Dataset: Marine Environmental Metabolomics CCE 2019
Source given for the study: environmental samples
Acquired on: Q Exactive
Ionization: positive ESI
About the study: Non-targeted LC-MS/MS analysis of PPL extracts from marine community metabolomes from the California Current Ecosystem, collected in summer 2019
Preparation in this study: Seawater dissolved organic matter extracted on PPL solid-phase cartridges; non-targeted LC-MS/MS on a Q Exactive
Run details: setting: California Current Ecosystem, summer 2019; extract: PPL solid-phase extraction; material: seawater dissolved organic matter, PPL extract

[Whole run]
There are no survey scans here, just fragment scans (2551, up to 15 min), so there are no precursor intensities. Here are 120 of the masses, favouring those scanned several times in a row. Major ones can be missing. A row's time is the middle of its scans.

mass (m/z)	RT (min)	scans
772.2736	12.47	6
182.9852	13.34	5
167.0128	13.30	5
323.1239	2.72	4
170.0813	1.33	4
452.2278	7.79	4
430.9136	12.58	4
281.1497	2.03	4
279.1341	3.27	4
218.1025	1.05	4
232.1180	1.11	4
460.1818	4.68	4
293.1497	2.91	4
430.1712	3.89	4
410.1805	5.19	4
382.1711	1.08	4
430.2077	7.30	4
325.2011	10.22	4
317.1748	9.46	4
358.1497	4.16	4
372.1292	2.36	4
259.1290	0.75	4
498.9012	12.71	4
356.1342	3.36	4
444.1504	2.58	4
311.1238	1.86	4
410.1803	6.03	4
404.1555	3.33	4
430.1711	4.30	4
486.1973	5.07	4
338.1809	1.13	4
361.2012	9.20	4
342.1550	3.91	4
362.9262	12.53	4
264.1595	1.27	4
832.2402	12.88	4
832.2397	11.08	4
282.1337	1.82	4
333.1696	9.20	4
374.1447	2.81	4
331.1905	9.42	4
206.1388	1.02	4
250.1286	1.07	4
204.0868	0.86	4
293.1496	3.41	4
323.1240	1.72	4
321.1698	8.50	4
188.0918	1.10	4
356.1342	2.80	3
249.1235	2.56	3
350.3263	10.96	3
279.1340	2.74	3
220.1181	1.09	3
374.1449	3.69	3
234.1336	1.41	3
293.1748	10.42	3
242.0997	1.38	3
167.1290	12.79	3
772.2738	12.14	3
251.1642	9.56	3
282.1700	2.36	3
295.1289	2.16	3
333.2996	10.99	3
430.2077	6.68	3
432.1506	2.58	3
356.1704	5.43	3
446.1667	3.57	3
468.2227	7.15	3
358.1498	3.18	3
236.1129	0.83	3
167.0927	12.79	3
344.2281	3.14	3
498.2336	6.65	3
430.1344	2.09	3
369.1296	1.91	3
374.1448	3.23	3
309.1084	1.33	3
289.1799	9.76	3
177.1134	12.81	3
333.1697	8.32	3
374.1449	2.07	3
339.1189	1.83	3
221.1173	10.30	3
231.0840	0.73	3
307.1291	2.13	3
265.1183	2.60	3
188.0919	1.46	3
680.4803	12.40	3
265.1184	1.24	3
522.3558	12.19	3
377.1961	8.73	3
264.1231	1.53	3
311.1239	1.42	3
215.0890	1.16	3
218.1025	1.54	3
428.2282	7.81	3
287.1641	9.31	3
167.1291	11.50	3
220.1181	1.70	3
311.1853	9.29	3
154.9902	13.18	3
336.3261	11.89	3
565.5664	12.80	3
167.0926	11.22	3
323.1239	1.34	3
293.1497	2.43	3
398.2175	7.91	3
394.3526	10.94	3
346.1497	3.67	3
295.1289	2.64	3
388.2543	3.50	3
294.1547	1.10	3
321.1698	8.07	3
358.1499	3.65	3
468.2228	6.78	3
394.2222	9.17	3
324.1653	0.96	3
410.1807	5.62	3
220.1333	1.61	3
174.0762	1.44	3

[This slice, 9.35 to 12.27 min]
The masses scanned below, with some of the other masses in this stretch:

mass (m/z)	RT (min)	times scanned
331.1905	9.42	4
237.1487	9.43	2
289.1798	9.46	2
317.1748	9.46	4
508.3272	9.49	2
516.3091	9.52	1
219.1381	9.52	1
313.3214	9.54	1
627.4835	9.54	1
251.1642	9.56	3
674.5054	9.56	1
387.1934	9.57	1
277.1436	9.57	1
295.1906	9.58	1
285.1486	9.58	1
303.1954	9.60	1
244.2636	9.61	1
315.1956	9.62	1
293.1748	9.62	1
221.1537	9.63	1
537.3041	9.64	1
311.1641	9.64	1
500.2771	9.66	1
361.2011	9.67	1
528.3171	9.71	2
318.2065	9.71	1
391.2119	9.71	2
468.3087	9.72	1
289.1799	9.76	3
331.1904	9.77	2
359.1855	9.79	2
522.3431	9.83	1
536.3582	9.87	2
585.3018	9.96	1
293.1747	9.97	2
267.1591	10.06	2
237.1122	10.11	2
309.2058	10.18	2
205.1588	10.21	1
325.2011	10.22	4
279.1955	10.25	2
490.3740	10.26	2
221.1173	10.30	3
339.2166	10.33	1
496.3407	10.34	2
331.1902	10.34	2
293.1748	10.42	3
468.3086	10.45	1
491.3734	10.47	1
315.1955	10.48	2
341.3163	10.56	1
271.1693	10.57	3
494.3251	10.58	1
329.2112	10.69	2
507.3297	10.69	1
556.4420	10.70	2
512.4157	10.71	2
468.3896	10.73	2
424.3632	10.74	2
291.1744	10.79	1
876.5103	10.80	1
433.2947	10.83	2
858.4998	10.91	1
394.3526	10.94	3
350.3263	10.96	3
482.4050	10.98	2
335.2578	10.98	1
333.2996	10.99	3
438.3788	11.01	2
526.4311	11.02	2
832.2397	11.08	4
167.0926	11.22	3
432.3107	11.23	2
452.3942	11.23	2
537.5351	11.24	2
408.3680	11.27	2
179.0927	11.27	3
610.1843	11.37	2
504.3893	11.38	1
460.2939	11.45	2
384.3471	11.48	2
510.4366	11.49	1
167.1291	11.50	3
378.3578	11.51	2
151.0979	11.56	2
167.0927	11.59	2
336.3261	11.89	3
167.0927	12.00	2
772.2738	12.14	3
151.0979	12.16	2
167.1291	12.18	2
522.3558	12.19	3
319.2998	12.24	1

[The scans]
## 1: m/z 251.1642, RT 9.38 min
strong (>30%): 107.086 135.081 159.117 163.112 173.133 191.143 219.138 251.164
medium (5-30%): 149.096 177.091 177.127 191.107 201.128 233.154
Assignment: Likely formula C15H22O3 ([M+H]+, ion C15H23O3+).
Assigned peaks: 107.086 C8H11+; 135.081 C9H11O+; 149.096 C10H13O+; 159.117 C12H15+; 163.112 C11H15O+; 173.133 C13H17+; 177.091 C11H13O2+; 177.127 C12H17O+; 191.107 C12H15O2+; 191.143 C13H19O+; 201.128 C14H17O+; 219.138 C14H19O2+; 233.154 C15H21O2+; 251.164 C15H23O3+ precursor

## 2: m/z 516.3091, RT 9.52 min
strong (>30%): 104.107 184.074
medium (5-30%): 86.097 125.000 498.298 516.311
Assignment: lysophosphatidylcholine; LPC 18:4; C26H46NO7P; [M+H]+. Double-bond position and branching are not determined.
Assigned peaks: 86.097 C5H12N+; 104.107 C5H14NO+; 125.000 C2H6O4P+; 184.074 C5H15NO4P+; 498.298 C26H45NO6P+; 516.311 C26H47NO7P+ precursor

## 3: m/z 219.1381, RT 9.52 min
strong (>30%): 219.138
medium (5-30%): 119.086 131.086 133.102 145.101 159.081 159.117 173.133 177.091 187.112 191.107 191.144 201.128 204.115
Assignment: Ion formula C14H19O2+; adduct and structure open.
Assigned peaks: 119.086 C9H11+; 131.086 C10H11+; 133.102 C10H13+; 145.101 C11H13+; 159.081 C11H11O+; 159.117 C12H15+; 173.133 C13H17+; 177.091 C11H13O2+; 187.112 C13H15O+; 191.107 C12H15O2+; 191.144 C13H19O+; 201.128 C14H17O+; 204.115 C13H16O2+•; 219.138 C14H19O2+ precursor

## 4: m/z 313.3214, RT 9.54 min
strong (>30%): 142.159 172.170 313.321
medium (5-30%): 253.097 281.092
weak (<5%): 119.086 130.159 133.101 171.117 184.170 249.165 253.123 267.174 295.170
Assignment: Likely formula C19H40N2O ([M+H]+, ion C19H41N2O+). Class: Carboxylic acids and derivatives.
Assigned peaks: 142.159 C9H20N+; 172.170 C10H22NO+; 313.321 C19H41N2O+ precursor

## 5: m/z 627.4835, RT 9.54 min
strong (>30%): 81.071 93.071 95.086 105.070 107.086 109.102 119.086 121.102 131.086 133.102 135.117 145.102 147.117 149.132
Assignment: Likely formula C36H66O8 ([M+H]+, ion C36H67O8+).
Assigned peaks: 81.071 C6H9+; 93.071 C7H9+; 95.086 C7H11+; 105.070 C8H9+; 107.086 C8H11+; 109.102 C8H13+; 119.086 C9H11+; 121.102 C9H13+; 131.086 C10H11+; 133.102 C10H13+; 135.117 C10H15+; 145.102 C11H13+; 147.117 C11H15+; 149.132 C11H17+

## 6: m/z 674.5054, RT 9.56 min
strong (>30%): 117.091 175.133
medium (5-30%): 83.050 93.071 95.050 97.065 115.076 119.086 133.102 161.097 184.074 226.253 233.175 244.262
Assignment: Tentatively PPG (11), CC(O)COC(C)COC(C)COC(C)COC(C)COC(C)COC(C)COC(C)COC(C)COC(C)COC(C)CO (C33H68O12, [M+NH4]+). Class: Organooxygen compounds.
Assigned peaks: 83.050 C5H7O+; 93.071 C7H9+; 95.050 C6H7O+; 97.065 C6H9O+; 115.076 C6H11O2+; 117.091 C6H13O2+; 119.086 C9H11+; 133.102 C10H13+; 161.097 C11H13O+; 175.133 C9H19O3+; 226.253 C15H32N+; 233.175 C12H25O4+
Candidates for C33H68O12 [M+NH4]+, with the chance of each: 65% PPG (11), CC(O)COC(C)COC(C)COC(C)COC(C)COC(C)COC(C)COC(C)COC(C)COC(C)COC(C)CO; 35% none of these

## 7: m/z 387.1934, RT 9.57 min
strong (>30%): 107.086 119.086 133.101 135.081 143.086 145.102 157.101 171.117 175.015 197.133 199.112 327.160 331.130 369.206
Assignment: Likely formula C21H32O4 ([M+K]+, ion C21H32KO4+). This scan alone may not settle the call.
Assigned peaks: 107.086 C8H11+; 119.086 C9H11+; 133.101 C10H13+; 135.081 C9H11O+; 143.086 C11H11+; 145.102 C11H13+; 157.101 C12H13+; 171.117 C13H15+; 197.133 C15H17+; 199.112 C14H15O+

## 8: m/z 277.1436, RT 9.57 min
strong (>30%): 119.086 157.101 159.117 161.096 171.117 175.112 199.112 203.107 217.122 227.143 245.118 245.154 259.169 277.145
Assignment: Ion formula C16H21O4+; adduct and structure open.
Assigned peaks: 119.086 C9H11+; 157.101 C12H13+; 159.117 C12H15+; 161.096 C11H13O+; 171.117 C13H15+; 175.112 C12H15O+; 199.112 C14H15O+; 203.107 C13H15O2+; 217.122 C14H17O2+; 245.118 C15H17O3+; 277.145 C16H21O4+ precursor

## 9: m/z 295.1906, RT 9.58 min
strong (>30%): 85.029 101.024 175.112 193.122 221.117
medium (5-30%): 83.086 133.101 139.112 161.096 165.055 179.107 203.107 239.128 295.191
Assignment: Likely formula C17H26O4 ([M+H]+, ion C17H27O4+).
Assigned peaks: 83.086 C6H11+; 85.029 C4H5O2+; 101.024 C4H5O3+; 133.101 C10H13+; 139.112 C9H15O+; 161.096 C11H13O+; 165.055 C9H9O3+; 175.112 C12H15O+; 179.107 C11H15O2+; 193.122 C12H17O2+; 221.117 C13H17O3+; 295.191 C17H27O4+ precursor

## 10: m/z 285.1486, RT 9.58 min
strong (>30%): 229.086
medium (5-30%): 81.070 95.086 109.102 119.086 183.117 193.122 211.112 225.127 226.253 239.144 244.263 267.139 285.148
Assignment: Ion formula C18H21O3+; adduct and structure open.
Assigned peaks: 81.070 C6H9+; 95.086 C7H11+; 109.102 C8H13+; 119.086 C9H11+; 183.117 C14H15+; 193.122 C12H17O2+; 211.112 C15H15O+; 229.086 C14H13O3+; 239.144 C17H19O+; 267.139 C18H19O2+; 285.148 C18H21O3+ precursor

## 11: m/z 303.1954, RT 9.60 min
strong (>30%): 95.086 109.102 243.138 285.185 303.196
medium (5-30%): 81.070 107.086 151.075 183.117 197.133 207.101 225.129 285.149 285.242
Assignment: Ion formula C19H27O3+; adduct and structure open.
Assigned peaks: 81.070 C6H9+; 95.086 C7H11+; 107.086 C8H11+; 109.102 C8H13+; 151.075 C9H11O2+; 183.117 C14H15+; 197.133 C15H17+; 207.101 C12H15O3+; 225.129 C16H17O+; 285.185 C19H25O2+; 303.196 C19H27O3+ precursor

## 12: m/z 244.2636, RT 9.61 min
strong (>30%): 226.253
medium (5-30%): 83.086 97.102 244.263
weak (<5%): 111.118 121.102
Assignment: A weak lead: SPB 15:0;O, C15H33NO, [M+H]+.
Assigned peaks: 83.086 C6H11+; 97.102 C7H13+; 226.253 C15H32N+; 244.263 C15H34NO+ precursor

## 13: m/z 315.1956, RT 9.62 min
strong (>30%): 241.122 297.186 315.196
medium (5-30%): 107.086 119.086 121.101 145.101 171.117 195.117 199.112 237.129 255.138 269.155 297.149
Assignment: Ion formula C20H27O3+; adduct and structure open.
Assigned peaks: 107.086 C8H11+; 119.086 C9H11+; 121.101 C9H13+; 145.101 C11H13+; 171.117 C13H15+; 195.117 C15H15+; 199.112 C14H15O+; 237.129 C17H17O+; 255.138 C17H19O2+; 269.155 C18H21O2+; 297.186 C20H25O2+; 315.196 C20H27O3+ precursor

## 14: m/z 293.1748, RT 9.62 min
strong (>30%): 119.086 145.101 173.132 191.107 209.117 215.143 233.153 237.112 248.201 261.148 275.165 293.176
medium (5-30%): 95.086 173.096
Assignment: Ion formula C17H25O4+; adduct and structure open.
Assigned peaks: 95.086 C7H11+; 119.086 C9H11+; 145.101 C11H13+; 173.096 C12H13O+; 173.132 C13H17+; 191.107 C12H15O2+; 215.143 C15H19O+; 237.112 C13H17O4+; 275.165 C17H23O3+; 293.176 C17H25O4+ precursor

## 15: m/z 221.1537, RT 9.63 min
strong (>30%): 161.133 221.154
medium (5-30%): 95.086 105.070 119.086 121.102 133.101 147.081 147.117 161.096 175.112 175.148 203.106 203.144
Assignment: Ion formula C14H21O2+; adduct and structure open.
Assigned peaks: 95.086 C7H11+; 105.070 C8H9+; 119.086 C9H11+; 121.102 C9H13+; 133.101 C10H13+; 147.081 C10H11O+; 147.117 C11H15+; 161.096 C11H13O+; 161.133 C12H17+; 175.112 C12H15O+; 175.148 C13H19+; 203.144 C14H19O+; 221.154 C14H21O2+ precursor

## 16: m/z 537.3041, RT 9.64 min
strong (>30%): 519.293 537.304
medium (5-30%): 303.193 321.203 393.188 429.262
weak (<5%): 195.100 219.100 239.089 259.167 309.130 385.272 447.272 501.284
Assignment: Likely formula C27H46O9 ([M+Na]+, ion C27H46NaO9+).
Assigned peaks: 385.272 C23H38NaO3+; 429.262 C24H38NaO5+; 519.293 C27H44NaO8+; 537.304 C27H46NaO9+ precursor

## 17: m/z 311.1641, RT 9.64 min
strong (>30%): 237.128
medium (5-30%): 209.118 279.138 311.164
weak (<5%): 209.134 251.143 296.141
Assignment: Ion formula C20H23O3+; adduct and structure open.
Assigned peaks: 209.118 C12H17O3+; 237.128 C17H17O+; 251.143 C18H19O+; 311.164 C20H23O3+ precursor

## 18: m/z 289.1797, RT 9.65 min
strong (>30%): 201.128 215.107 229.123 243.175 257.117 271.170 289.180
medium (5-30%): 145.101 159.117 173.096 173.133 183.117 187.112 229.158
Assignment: Ion formula C18H25O3+; adduct and structure open.
Assigned peaks: 145.101 C11H13+; 159.117 C12H15+; 173.096 C12H13O+; 173.133 C13H17+; 183.117 C14H15+; 187.112 C13H15O+; 201.128 C14H17O+; 215.107 C14H15O2+; 229.123 C15H17O2+; 243.175 C17H23O+; 271.170 C18H23O2+; 289.180 C18H25O3+ precursor

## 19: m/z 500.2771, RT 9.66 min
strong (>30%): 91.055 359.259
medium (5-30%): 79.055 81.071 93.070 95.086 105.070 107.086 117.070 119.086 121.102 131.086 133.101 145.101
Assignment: LPE 20:5, C25H42NO7P, [M+H]+; lysophosphatidylethanolamine by its class-specific fragments. The chain is known only by its carbons and double bonds.
Assigned peaks: 79.055 C6H7+; 81.071 C6H9+; 91.055 C7H7+; 93.070 C7H9+; 95.086 C7H11+; 105.070 C8H9+; 107.086 C8H11+; 117.070 C9H9+; 119.086 C9H11+; 121.102 C9H13+; 131.086 C10H11+; 133.101 C10H13+; 145.101 C11H13+; 359.259 C23H35O3+

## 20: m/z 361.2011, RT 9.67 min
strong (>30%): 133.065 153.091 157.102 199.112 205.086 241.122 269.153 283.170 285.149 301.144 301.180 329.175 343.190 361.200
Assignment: Ion formula C21H29O5+; adduct and structure open.
Assigned peaks: 133.065 C9H9O+; 153.091 C9H13O2+; 157.102 C12H13+; 199.112 C14H15O+; 205.086 C12H13O3+; 283.170 C19H23O2+; 285.149 C18H21O3+; 301.144 C18H21O4+; 301.180 C19H25O3+; 361.200 C21H29O5+ precursor

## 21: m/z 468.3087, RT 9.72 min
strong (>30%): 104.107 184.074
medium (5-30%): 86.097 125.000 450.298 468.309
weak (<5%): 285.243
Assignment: LPC 14:0, C22H46NO7P, [M+H]+; lysophosphatidylcholine by its class-specific fragments.
Assigned peaks: 86.097 C5H12N+; 104.107 C5H14NO+; 125.000 C2H6O4P+; 184.074 C5H15NO4P+; 450.298 C22H45NO6P+; 468.309 C22H47NO7P+ precursor

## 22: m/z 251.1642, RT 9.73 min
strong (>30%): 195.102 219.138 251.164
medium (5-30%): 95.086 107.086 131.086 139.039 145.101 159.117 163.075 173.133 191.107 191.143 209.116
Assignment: Likely formula C15H22O3 ([M+H]+, ion C15H23O3+).
Assigned peaks: 95.086 C7H11+; 107.086 C8H11+; 131.086 C10H11+; 139.039 C7H7O3+; 145.101 C11H13+; 159.117 C12H15+; 163.075 C10H11O2+; 173.133 C13H17+; 191.107 C12H15O2+; 191.143 C13H19O+; 195.102 C11H15O3+; 219.138 C14H19O2+; 251.164 C15H23O3+ precursor

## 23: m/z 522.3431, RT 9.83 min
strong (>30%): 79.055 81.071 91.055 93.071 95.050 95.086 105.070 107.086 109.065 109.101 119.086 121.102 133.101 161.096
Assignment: Level 3: related to the [M+NH4]+ ion of [(2E,6Z,10Z)-7,11-bis(acetyloxymethyl)-3,15-dimethylhexadeca-2,6,10,14-tetraenyl] acetate, CC(=O)OCC=C(C)CCC=C(CCC=C(CCC=C(C)C)COC(C)=O)COC(C)=O, with +C3H4O (+56.0262 Da). (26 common, 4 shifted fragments) Ion C29H48NO7+, neutral C29H44O7. The scaffold is a hypothesis.
Assigned peaks: 79.055 C6H7+; 81.071 C6H9+; 91.055 C7H7+; 93.071 C7H9+; 95.050 C6H7O+; 95.086 C7H11+; 105.070 C8H9+; 107.086 C8H11+; 109.065 C7H9O+; 109.101 C8H13+; 119.086 C9H11+; 121.102 C9H13+; 133.101 C10H13+; 161.096 C11H13O+

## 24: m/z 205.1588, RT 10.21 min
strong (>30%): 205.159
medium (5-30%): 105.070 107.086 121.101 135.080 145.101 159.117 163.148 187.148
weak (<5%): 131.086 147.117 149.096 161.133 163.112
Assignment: Ion formula C14H21O+; adduct and structure open.
Assigned peaks: 105.070 C8H9+; 107.086 C8H11+; 121.101 C9H13+; 131.086 C10H11+; 135.080 C9H11O+; 145.101 C11H13+; 147.117 C11H15+; 149.096 C10H13O+; 159.117 C12H15+; 161.133 C12H17+; 163.112 C11H15O+; 163.148 C12H19+; 187.148 C14H19+; 205.159 C14H21O+ precursor

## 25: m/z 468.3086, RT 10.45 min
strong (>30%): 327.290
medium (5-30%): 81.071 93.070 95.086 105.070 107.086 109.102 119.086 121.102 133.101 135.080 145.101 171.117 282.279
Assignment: Ion formula C22H47NO7P+; adduct and structure open. Class: Glycerophospholipids.
Assigned peaks: 81.071 C6H9+; 93.070 C7H9+; 95.086 C7H11+; 105.070 C8H9+; 107.086 C8H11+; 109.102 C8H13+; 119.086 C9H11+; 121.102 C9H13+; 133.101 C10H13+; 135.080 C9H11O+; 145.101 C11H13+; 171.117 C13H15+; 327.290 C20H39O3+

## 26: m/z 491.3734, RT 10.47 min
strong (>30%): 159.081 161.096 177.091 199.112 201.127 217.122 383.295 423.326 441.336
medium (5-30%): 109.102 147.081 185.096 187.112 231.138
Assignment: Ion formula C30H51O5+; adduct and structure open.
Assigned peaks: 109.102 C8H13+; 147.081 C10H11O+; 159.081 C11H11O+; 161.096 C11H13O+; 177.091 C11H13O2+; 185.096 C13H13O+; 187.112 C13H15O+; 199.112 C14H15O+; 201.127 C14H17O+; 217.122 C14H17O2+; 231.138 C15H19O2+

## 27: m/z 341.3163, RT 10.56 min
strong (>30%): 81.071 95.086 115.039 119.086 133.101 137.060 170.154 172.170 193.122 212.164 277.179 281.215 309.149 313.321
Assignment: Likely formula C20H40N2O2 ([M+H]+, ion C20H41N2O2+). This scan alone may not settle the call.
Assigned peaks: 81.071 C6H9+; 95.086 C7H11+; 119.086 C9H11+; 133.101 C10H13+; 137.060 C8H9O2+; 170.154 C10H20NO+; 172.170 C10H22NO+; 212.164 C12H22NO2+

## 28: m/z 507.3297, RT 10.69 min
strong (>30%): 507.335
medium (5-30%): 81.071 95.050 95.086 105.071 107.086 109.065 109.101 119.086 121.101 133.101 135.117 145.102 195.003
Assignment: C29H47O7+ fits the precursor's mass; [M+H]+ of C29H46O7. Structure not assigned.
Assigned peaks: 81.071 C6H9+; 95.050 C6H7O+; 95.086 C7H11+; 105.071 C8H9+; 107.086 C8H11+; 109.065 C7H9O+; 109.101 C8H13+; 119.086 C9H11+; 121.101 C9H13+; 133.101 C10H13+; 135.117 C10H15+; 145.102 C11H13+; 507.335 C29H47O7+ precursor

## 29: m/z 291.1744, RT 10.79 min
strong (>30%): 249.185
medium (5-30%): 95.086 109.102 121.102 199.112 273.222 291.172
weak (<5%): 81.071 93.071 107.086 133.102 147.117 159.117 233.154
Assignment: Ion formula probably C21H23O+. This ion alone may not settle the call. Some main peaks are unassigned, so the spectrum may be mixed.

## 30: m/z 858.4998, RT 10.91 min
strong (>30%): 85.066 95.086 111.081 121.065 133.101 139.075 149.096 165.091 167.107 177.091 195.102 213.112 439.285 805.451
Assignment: Likely formula C47H68O13 ([M+NH4]+, ion C47H72NO13+).
Assigned peaks: 85.066 C5H9O+; 95.086 C7H11+; 111.081 C7H11O+; 121.065 C8H9O+; 133.101 C10H13+; 139.075 C8H11O2+; 149.096 C10H13O+; 165.091 C10H13O2+; 167.107 C10H15O2+; 177.091 C11H13O2+; 195.102 C11H15O3+; 439.285 C28H39O4+

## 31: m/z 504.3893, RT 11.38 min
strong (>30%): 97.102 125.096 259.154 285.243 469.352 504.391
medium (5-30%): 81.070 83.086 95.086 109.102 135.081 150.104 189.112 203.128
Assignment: Ion formula probably C27H54NO7+.
Assigned peaks: 81.070 C6H9+; 83.086 C6H11+; 95.086 C7H11+; 97.102 C7H13+; 109.102 C8H13+; 125.096 C8H13O+; 135.081 C9H11O+; 150.104 C10H14O+•; 189.112 C9H17O4+; 203.128 C10H19O4+; 259.154 C13H23O5+; 285.243 C17H33O3+; 504.391 C27H54NO7+ precursor

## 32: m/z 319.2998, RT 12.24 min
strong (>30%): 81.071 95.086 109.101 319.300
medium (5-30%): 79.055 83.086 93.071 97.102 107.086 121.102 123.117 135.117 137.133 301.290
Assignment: Ion formula C22H39O+; adduct and structure open.
Assigned peaks: 79.055 C6H7+; 81.071 C6H9+; 83.086 C6H11+; 93.071 C7H9+; 95.086 C7H11+; 97.102 C7H13+; 107.086 C8H11+; 109.101 C8H13+; 121.102 C9H13+; 123.117 C9H15+; 135.117 C10H15+; 137.133 C10H17+; 301.290 C22H37+; 319.300 C22H39O+ precursor

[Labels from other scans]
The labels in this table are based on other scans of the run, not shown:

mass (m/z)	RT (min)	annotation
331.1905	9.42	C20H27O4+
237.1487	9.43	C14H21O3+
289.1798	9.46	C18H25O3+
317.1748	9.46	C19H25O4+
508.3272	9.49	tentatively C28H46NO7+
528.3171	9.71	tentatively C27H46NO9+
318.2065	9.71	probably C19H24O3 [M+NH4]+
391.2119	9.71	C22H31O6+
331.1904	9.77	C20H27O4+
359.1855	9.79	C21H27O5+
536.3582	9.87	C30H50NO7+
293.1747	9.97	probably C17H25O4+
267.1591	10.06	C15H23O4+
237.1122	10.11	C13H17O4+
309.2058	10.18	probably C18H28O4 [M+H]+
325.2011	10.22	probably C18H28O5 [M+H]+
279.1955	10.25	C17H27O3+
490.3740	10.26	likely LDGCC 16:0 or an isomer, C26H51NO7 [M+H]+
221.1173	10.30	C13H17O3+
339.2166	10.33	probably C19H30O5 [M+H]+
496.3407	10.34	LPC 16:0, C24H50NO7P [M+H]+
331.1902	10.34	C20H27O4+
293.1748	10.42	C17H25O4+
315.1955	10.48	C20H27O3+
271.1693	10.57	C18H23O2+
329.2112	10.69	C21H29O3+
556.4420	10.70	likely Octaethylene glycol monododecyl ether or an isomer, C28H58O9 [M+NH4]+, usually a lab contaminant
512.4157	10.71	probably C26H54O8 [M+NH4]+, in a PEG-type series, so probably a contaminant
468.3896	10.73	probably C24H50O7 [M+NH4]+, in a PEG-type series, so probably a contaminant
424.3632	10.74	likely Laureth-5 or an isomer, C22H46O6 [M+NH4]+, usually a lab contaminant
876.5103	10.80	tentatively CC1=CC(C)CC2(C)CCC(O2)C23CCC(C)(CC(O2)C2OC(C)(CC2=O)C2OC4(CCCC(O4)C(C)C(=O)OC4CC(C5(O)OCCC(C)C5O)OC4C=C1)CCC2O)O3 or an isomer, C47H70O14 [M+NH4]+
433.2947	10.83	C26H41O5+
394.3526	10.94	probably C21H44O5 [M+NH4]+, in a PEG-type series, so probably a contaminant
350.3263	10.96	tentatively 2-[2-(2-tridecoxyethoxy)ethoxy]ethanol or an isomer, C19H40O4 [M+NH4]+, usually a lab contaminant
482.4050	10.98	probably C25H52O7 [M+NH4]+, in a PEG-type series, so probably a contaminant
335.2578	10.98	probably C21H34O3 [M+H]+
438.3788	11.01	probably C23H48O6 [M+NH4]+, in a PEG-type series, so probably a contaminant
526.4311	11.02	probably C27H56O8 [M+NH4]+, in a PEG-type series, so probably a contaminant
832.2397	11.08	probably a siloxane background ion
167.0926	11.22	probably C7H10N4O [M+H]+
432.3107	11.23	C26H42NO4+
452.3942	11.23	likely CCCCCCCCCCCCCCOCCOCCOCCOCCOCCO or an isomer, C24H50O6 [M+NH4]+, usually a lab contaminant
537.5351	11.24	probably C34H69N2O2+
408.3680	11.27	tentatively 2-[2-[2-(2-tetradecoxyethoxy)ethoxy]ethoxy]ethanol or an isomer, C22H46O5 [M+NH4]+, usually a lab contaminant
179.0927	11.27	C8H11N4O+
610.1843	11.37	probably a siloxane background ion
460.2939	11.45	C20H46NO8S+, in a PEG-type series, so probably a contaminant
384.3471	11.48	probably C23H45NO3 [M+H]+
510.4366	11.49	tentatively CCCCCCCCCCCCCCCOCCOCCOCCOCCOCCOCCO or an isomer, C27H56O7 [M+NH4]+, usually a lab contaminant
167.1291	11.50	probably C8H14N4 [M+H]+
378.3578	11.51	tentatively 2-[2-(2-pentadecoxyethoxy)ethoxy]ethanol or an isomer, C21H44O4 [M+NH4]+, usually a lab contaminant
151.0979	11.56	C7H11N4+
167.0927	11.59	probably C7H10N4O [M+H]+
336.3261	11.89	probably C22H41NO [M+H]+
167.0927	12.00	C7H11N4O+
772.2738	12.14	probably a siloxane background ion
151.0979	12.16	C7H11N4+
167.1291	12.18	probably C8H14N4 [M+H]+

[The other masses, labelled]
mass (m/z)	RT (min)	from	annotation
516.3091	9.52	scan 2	LPC 18:4, C26H46NO7P [M+H]+
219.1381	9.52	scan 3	C14H19O2+
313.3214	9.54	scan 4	probably C19H40N2O [M+H]+
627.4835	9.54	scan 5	probably C36H66O8 [M+H]+
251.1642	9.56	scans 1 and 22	probably C15H22O3 [M+H]+
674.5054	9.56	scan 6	tentatively PPG (11), C33H68O12 [M+NH4]+, usually a lab contaminant
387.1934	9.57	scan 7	probably C21H32O4 [M+K]+
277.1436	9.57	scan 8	C16H21O4+
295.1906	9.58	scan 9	probably C17H26O4 [M+H]+
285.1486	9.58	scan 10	C18H21O3+
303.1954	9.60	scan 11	C19H27O3+
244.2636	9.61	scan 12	tentatively SPB 15:0;O, C15H33NO [M+H]+
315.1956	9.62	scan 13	C20H27O3+
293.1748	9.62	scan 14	C17H25O4+
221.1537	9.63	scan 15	C14H21O2+
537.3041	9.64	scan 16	probably C27H46O9 [M+Na]+
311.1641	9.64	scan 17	C20H23O3+
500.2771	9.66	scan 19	LPE 20:5, C25H42NO7P [M+H]+
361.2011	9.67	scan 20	C21H29O5+
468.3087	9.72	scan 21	LPC 14:0, C22H46NO7P [M+H]+
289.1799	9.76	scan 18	C18H25O3+
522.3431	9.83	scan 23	probably C29H44O7 [M+NH4]+
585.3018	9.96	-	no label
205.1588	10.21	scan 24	C14H21O+
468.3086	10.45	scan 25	C22H47NO7P+
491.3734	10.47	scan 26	C30H51O5+
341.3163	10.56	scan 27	probably C20H40N2O2 [M+H]+
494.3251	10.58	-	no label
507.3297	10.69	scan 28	probably C29H46O7 [M+H]+
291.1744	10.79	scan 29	tentatively C21H23O+ (the spectrum may be mixed)
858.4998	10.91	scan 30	probably C47H68O13 [M+NH4]+
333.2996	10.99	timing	probably [M+H]+ of the molecule that gives 350.3263 (tentatively 2-[2-(2-tridecoxyethoxy)ethoxy]ethanol or an isomer), usually a lab contaminant
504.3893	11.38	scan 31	tentatively C27H54NO7+
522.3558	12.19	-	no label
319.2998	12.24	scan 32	C22H39O+

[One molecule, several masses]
- At 10.96 min, 2 masses probably come from one molecule, tentatively 2-[2-(2-tridecoxyethoxy)ethoxy]ethanol or an isomer (C19H40O4), usually a lab contaminant: 350.3263 [M+NH4]+ and 333.2996 [M+H]+.